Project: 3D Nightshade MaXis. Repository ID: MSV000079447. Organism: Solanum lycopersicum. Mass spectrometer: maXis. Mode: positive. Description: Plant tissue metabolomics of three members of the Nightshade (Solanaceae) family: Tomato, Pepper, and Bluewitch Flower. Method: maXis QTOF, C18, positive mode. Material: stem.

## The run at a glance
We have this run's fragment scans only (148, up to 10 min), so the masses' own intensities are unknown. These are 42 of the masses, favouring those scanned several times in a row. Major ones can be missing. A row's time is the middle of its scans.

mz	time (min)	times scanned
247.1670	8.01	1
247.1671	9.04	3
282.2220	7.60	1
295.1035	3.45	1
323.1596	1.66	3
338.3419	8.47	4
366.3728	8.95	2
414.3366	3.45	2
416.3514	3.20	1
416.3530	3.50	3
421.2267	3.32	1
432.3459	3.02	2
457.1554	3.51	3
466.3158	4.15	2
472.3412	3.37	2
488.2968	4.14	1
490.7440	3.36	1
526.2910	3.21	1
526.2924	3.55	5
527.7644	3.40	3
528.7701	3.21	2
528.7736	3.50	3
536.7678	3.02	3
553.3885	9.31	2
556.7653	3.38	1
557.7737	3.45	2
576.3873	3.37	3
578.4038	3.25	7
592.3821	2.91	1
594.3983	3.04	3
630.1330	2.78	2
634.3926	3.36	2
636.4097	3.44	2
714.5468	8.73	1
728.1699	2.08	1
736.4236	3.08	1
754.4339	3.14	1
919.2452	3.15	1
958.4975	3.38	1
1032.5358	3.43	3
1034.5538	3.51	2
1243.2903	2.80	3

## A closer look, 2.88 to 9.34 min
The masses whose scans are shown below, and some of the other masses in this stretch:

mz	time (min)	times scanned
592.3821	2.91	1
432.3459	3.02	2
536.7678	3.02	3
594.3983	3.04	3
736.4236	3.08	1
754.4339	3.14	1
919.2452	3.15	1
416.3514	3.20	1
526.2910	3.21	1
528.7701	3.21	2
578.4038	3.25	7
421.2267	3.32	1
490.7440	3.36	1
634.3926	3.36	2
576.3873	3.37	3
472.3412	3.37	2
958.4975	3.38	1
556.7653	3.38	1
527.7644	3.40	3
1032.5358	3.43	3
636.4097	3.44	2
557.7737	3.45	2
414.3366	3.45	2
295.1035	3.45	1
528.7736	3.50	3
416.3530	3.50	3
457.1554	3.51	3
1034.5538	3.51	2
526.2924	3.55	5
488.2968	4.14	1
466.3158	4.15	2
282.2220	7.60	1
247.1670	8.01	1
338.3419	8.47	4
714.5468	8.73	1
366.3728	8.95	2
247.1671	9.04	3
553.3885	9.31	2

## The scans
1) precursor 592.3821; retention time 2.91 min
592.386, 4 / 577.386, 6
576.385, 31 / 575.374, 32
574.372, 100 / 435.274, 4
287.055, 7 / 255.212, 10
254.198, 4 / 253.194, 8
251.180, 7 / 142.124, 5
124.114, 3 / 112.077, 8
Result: Ion C33H54NO8+, likely [M+H]+ of C33H53NO8; structure open.
Fragment ions: 592.386 precursor | 574.372 C33H52NO7+ (H2O lost) | 287.055 C15H11O6+ | 255.212 C19H27+ | 253.194 C19H25+ | 251.180 C19H23+
Candidates for C33H53NO8 [M+H]+, with the chance of each: 11% CC1CNC2(OC3CC4C5CC=C6CC(OC7OC(CO)C(O)C(O)C7O)CCC6(C)C5CCC4(C)C3C2C)C(O)C1 (in silico) | 89% none of these

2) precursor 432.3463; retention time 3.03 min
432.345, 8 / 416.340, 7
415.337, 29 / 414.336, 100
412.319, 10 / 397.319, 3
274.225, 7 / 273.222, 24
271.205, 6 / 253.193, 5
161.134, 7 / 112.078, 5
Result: Tentatively CC1CNC2C(C)C3C(CC4C5CCC6CC(O)CCC6(C)C5CCC43C)OC2(O)C1 or a related isomer (C27H45NO3, [M+H]+).
Fragment ions: 432.345 precursor | 414.336 C27H44NO2+ (H2O lost) | 273.222 C19H29O+ | 271.205 C19H27O+
Candidates for C27H45NO3 [M+H]+, with the chance of each: 35% CC1CNC2C(C)C3C(CC4C5CCC6CC(O)CCC6(C)C5CCC43C)OC2(O)C1 | 6% CC1CNC2(CC1O)OC1CC3C4CCC5CC(O)CCC5(C)C4CCC3(C)C1C2C | 3% Peimine, CC1CCC2N(C1)CC1C3CC4C(CC(O)C5CC(O)CCC54C)C3CCC1C2(C)O | 56% none of these

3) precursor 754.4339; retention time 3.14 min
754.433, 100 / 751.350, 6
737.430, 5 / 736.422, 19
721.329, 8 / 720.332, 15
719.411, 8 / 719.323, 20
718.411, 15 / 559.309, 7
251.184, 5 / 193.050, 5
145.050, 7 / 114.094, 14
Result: Precursor loses H2O to 736.422, 2 H2O to 718.411. No formula scored well. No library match.

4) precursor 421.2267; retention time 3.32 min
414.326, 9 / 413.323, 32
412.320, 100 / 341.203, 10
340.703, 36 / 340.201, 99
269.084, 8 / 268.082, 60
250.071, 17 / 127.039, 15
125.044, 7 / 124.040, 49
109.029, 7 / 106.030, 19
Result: Low-mass fragments fit 124.040 C6H6NO2+, 109.029 C6H5O2+. No formula scored well. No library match.

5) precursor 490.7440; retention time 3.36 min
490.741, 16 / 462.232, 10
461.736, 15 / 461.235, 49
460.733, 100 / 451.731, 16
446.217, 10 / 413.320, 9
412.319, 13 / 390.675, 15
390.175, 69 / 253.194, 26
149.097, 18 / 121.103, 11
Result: Precursor loses CH2O to 460.733. Low-mass fragments fit 149.097 C10H13O+. No formula scored well. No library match.

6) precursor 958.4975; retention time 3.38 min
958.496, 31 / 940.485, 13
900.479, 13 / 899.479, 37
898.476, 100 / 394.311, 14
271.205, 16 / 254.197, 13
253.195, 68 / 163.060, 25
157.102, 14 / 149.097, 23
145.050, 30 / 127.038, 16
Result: Tentative composition C47H76NO19+.
Fragment ions: 958.496 precursor | 940.485 C47H74NO18+ (H2O lost) | 898.476 C45H72NO17+ (C2H4O2 lost) | 394.311 C27H40NO+ | 271.205 C19H27O+ | 253.195 C19H25+ | 163.060 C6H11O5+ | 157.102 C12H13+ | 149.097 C10H13O+ | 145.050 C6H9O4+ | 127.038 C6H7O3+

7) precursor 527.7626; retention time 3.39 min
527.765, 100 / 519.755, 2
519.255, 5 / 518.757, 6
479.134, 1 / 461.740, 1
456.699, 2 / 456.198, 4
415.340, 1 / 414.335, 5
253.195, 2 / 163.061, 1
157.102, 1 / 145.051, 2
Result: Low-mass fragments fit 157.102 C12H13+. No formula scored well. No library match.

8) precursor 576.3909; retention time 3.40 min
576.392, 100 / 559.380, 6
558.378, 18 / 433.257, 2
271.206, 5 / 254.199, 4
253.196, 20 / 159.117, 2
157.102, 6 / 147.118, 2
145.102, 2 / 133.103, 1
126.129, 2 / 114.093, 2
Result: Tentatively 3beta-{O-glucopyranosyloxy}-22alphaN-spirosol-5-ene, CC1CCC2(NC1)OC1CC3C4CC=C5CC(OC6OC(CO)C(O)C(O)C6O)CCC5(C)C4CCC3(C)C1C2C or a related isomer (C33H53NO7, [M+H]+).
Fragment ions: 576.392 precursor | 558.378 C33H52NO6+ (H2O lost) | 433.257 C25H37O6+ | 271.206 C19H27O+ | 253.196 C19H25+ | 159.117 C12H15+ | 157.102 C12H13+ | 147.118 C11H15+ | 145.102 C11H13+ | 126.129 C8H16N+ | 114.093 C6H12NO+

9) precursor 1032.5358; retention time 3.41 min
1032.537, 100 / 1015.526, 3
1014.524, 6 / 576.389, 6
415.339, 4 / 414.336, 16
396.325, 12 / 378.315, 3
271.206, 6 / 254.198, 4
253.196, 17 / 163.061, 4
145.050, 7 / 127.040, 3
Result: [M+H]+ of C50H81NO21; probably Dehydrotomatine, CC1CCC2(NC1)OC1CC3C4CC=C5CC(OC6OC(CO)C(OC7OC(CO)C(O)C(OC8OCC(O)C(O)C8O)C7OC7OC(CO)C(O)C(O)C7O)C(O)C6O)CCC5(C)C4CCC3(C)C1C2C or a near isomer. Class: Steroids and steroid derivatives.
Fragment ions: 1032.537 precursor | 1014.524 C50H80NO20+ (H2O lost) | 576.389 C33H54NO7+ | 414.336 C27H44NO2+ | 396.325 C27H42NO+ | 378.315 C27H40N+ | 271.206 C19H27O+ | 253.196 C19H25+ | 163.061 C6H11O5+ | 145.050 C6H9O4+ | 127.040 C6H7O3+
Candidates for C50H81NO21 [M+H]+, with the chance of each: 44% Dehydrotomatine, CC1CCC2(NC1)OC1CC3C4CC=C5CC(OC6OC(CO)C(OC7OC(CO)C(O)C(OC8OCC(O)C(O)C8O)C7OC7OC(CO)C(O)C(O)C7O)C(O)C6O)CCC5(C)C4CCC3(C)C1C2C | 56% none of these

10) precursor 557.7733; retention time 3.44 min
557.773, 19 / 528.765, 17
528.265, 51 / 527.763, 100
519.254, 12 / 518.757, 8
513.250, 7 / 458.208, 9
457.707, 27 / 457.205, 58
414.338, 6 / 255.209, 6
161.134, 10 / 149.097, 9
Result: Precursor loses CH2O to 527.763. Low-mass fragments fit 161.134 C12H17+. No formula scored well. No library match.

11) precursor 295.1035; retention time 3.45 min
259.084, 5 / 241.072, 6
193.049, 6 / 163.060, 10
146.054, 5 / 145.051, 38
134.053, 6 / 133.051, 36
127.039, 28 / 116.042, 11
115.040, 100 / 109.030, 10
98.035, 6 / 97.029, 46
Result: Ion C11H19O9+, likely [M+H]+ of C11H18O9; structure open.
Fragment ions: 241.072 C11H13O6+ (3 H2O lost) | 193.049 C10H9O4+ | 163.060 C6H11O5+ | 145.051 C6H9O4+ | 133.051 C5H9O4+ | 127.039 C6H7O3+ | 115.040 C5H7O3+ | 97.029 C5H5O2+
Candidates for C11H20O10 [M+H-H2O]+, with the chance of each: 12% Vicianose, OC1COC(OCC2OC(O)C(O)C(O)C2O)C(O)C1O | 88% none of these

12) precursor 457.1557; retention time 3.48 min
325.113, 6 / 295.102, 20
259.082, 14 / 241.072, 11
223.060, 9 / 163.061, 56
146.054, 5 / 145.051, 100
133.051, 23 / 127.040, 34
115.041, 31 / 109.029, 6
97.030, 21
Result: The ion is C17H29O14+.
Fragment ions: 325.113 C12H21O10+ | 295.102 C11H19O9+ | 259.082 C11H15O7+ | 241.072 C11H13O6+ | 223.060 C11H11O5+ | 163.061 C6H11O5+ | 133.051 C5H9O4+ | 127.040 C6H7O3+ | 109.029 C6H5O2+

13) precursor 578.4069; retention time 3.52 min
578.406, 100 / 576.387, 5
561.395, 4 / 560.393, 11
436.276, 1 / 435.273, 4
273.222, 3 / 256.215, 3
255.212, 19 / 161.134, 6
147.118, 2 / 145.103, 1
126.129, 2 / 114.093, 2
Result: [M+H]+ of C33H55NO7; probably CC1CCC2(NC1)OC1CC3C4CCC5CC(OC6OC(CO)C(O)C(O)C6O)CCC5(C)C4CCC3(C)C1C2C or a near isomer. Class: Steroids and steroid derivatives.
Fragment ions: 578.406 precursor | 560.393 C33H54NO6+ (H2O lost) | 435.273 C25H39O6+ | 273.222 C19H29O+ | 255.212 C19H27+ | 161.134 C12H17+ | 147.118 C11H15+ | 126.129 C8H16N+ | 114.093 C6H12NO+

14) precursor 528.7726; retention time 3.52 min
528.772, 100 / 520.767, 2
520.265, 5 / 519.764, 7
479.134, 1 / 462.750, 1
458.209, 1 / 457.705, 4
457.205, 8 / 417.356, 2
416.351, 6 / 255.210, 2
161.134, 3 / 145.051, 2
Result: Low-mass fragments fit 161.134 C12H17+. No formula scored well. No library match.

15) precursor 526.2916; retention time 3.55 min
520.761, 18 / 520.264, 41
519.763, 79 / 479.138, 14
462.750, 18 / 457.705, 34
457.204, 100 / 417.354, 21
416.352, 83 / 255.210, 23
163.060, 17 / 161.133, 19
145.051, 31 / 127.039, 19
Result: Low-mass fragments fit 161.133 C12H17+. No formula scored well. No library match.

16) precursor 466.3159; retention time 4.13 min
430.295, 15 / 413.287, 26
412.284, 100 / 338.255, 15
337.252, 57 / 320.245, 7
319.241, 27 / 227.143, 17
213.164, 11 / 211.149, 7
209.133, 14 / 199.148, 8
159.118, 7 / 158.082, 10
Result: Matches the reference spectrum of glycocholic acid. Formula C26H43NO6, ion [M+H]+, structure CC(CCC(=O)NCC(=O)O)C1CCC2C3C(O)CC4CC(O)CCC4(C)C3CC(O)C12C. Isomers are not excluded.
Fragment ions: 430.295 C26H40NO4+ (2 H2O lost) | 412.284 C26H38NO3+ (3 H2O lost) | 337.252 C24H33O+ | 319.241 C24H31+ | 227.143 C16H19O+ | 213.164 C16H21+ | 211.149 C16H19+ | 209.133 C16H17+ | 199.148 C15H19+ | 159.118 C12H15+ | 158.082 C7H12NO3+ from *C(C)CCC(=O)NCC(=O)O

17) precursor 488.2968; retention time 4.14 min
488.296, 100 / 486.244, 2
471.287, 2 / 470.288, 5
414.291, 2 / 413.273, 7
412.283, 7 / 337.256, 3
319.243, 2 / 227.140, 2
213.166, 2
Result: Comes out with scan 16, and together they fit one molecule, C26H43NO6, as [M+H]+ there and [M+Na]+ here. Tentatively glycocholic acid, CC(CCC(=O)NCC(=O)O)C1CCC2C3C(O)CC4CC(O)CCC4(C)C3CC(O)C12C (C26H43NO6, [M+Na]+).
Fragment ions: 488.296 precursor | 470.288 C26H41NNaO5+ (H2O lost) | 337.256 C17H37O6+ | 319.243 C24H31+ | 227.140 C14H20NaO+
Candidates for C26H43NO6 [M+Na]+, with the chance of each: 61% glycocholic acid, CC(CCC(=O)NCC(=O)O)C1CCC2C3C(O)CC4CC(O)CCC4(C)C3CC(O)C12C | 4% CC(CCC(=O)NCC(=O)O)C1CCC2C3(O)CCC4CC(O)CCC4(C)C3CC(O)C12C | 35% none of these

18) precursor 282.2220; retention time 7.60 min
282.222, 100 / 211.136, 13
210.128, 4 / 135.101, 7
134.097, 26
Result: Tentatively N-phenyl-4-(2,4,4-trimethylpentan-2-yl)aniline, CC(C)(C)CC(C)(C)c1ccc(Nc2ccccc2)cc1 (C20H27N, [M+H]+).
Fragment ions: 282.222 precursor | 210.128 C15H16N+ (C5H12 lost) | 134.097 C9H12N+
Candidates for C20H27N [M+H]+, with the chance of each: 58% N-phenyl-4-(2,4,4-trimethylpentan-2-yl)aniline, CC(C)(C)CC(C)(C)c1ccc(Nc2ccccc2)cc1 | 10% DBDPA, CC(C)(C)c1ccc(Nc2ccc(C(C)(C)C)cc2)cc1 | 6% 4-(2-methylheptan-2-yl)-N-phenylaniline, CCCCCC(C)(C)c1ccc(Nc2ccccc2)cc1 | 26% none of these

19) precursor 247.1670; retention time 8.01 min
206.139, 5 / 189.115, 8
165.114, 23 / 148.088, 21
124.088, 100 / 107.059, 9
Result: Tentative composition C12H19N6+.
Fragment ions: 206.139 C10H16N5+ (C2H3N lost) | 165.114 C8H13N4+ (C4H6N2 lost) | 148.088 C8H10N3+ (C4H9N3 lost) | 124.088 C6H10N3+ | 107.059 C6H7N2+

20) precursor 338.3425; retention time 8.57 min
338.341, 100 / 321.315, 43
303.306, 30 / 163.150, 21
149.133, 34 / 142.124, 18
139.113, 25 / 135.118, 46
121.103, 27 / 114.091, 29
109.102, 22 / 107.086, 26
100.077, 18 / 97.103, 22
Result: The ion is C22H44NO+.
Fragment ions: 338.341 precursor | 321.315 C22H41O+ (NH3 lost) | 303.306 C22H39+ (H2O + NH3 lost) | 149.133 C11H17+ | 139.113 C9H15O+ | 114.091 C6H12NO+ | 109.102 C8H13+ | 107.086 C8H11+

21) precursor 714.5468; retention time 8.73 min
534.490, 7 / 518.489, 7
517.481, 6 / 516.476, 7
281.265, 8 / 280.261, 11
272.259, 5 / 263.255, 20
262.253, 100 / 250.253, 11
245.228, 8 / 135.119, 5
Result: Tentatively the lipid HexCer 34:2;O3 (C40H75NO9, [M+H]+).
Fragment ions: 534.490 C34H64NO3+ | 518.489 C34H64NO2+ | 517.481 C31H65O5+ | 516.476 C34H62NO2+ | 280.261 C18H34NO+ | 272.259 C16H34NO2+ | 262.253 C18H32N+ | 250.253 C17H32N+

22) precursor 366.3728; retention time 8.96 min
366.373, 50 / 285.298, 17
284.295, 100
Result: Tentatively N-cyclohexyloctadecanamide, CCCCCCCCCCCCCCCCCC(=O)NC1CCCCC1 or a related isomer (C24H47NO, [M+H]+).
Fragment ions: 366.373 precursor | 284.295 C18H38NO+ (C6H10 lost)

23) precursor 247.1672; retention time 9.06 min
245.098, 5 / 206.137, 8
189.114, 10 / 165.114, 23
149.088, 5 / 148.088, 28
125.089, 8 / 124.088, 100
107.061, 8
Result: Tentative composition C12H19N6+. The call may need more than this one scan.

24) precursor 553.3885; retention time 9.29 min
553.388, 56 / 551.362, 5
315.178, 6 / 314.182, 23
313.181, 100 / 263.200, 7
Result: Ion C30H58NaO5S+, likely [M+Na]+ of C30H58O5S; structure open.
Fragment ions: 553.388 precursor | 263.200 C17H27O2+
Candidates for C30H58O5S [M+Na]+, with the chance of each: 37% Didodecyl 3,3'-sulphinylbispropionate, CCCCCCCCCCCCOC(=O)CC[S+]([O-])CCC(=O)OCCCCCCCCCCCC | 63% none of these

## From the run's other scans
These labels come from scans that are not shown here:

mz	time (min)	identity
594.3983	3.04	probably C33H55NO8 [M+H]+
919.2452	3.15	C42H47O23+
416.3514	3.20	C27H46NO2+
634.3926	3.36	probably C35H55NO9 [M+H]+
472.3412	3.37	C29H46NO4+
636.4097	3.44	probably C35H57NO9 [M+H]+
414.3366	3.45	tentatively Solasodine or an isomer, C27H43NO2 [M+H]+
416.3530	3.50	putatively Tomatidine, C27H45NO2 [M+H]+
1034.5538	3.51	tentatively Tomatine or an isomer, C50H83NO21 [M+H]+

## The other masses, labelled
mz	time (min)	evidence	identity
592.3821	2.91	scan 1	probably C33H53NO8 [M+H]+
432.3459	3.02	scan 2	tentatively CC1CNC2C(C)C3C(CC4C5CCC6CC(O)CCC6(C)C5CCC43C)OC2(O)C1 or an isomer, C27H45NO3 [M+H]+
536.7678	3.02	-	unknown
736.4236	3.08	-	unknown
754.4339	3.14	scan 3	unknown
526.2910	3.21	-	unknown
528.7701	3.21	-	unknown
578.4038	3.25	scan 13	likely CC1CCC2(NC1)OC1CC3C4CCC5CC(OC6OC(CO)C(O)C(O)C6O)CCC5(C)C4CCC3(C)C1C2C or an isomer, C33H55NO7 [M+H]+
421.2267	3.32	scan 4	unknown
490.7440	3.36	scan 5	unknown
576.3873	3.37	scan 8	tentatively 3beta-{O-glucopyranosyloxy}-22alphaN-spirosol-5-ene or an isomer, C33H53NO7 [M+H]+
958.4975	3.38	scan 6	tentatively C47H76NO19+
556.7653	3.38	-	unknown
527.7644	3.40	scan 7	unknown
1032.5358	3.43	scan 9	likely Dehydrotomatine or an isomer, C50H81NO21 [M+H]+
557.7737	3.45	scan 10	unknown
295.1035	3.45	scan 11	probably C11H18O9 [M+H]+
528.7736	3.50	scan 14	unknown
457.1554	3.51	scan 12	C17H29O14+
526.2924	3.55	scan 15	unknown
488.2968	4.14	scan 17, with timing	probably [M+Na]+ of the molecule that gives 466.3158 (putatively glycocholic acid)
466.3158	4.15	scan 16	putatively glycocholic acid, C26H43NO6 [M+H]+
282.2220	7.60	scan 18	tentatively N-phenyl-4-(2,4,4-trimethylpentan-2-yl)aniline, C20H27N [M+H]+, usually a lab contaminant
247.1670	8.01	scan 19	tentatively C12H19N6+
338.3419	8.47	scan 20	C22H44NO+
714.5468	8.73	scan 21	tentatively HexCer 34:2;O3, C40H75NO9 [M+H]+
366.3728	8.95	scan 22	tentatively N-cyclohexyloctadecanamide or an isomer, C24H47NO [M+H]+, usually a lab contaminant
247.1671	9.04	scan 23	tentatively C12H19N6+
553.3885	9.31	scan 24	probably C30H58O5S [M+Na]+

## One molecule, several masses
- At 4.15 min, 2 masses probably come from one molecule, putatively glycocholic acid (C26H43NO6): 466.3158 [M+H]+ and 488.2968 [M+Na]+.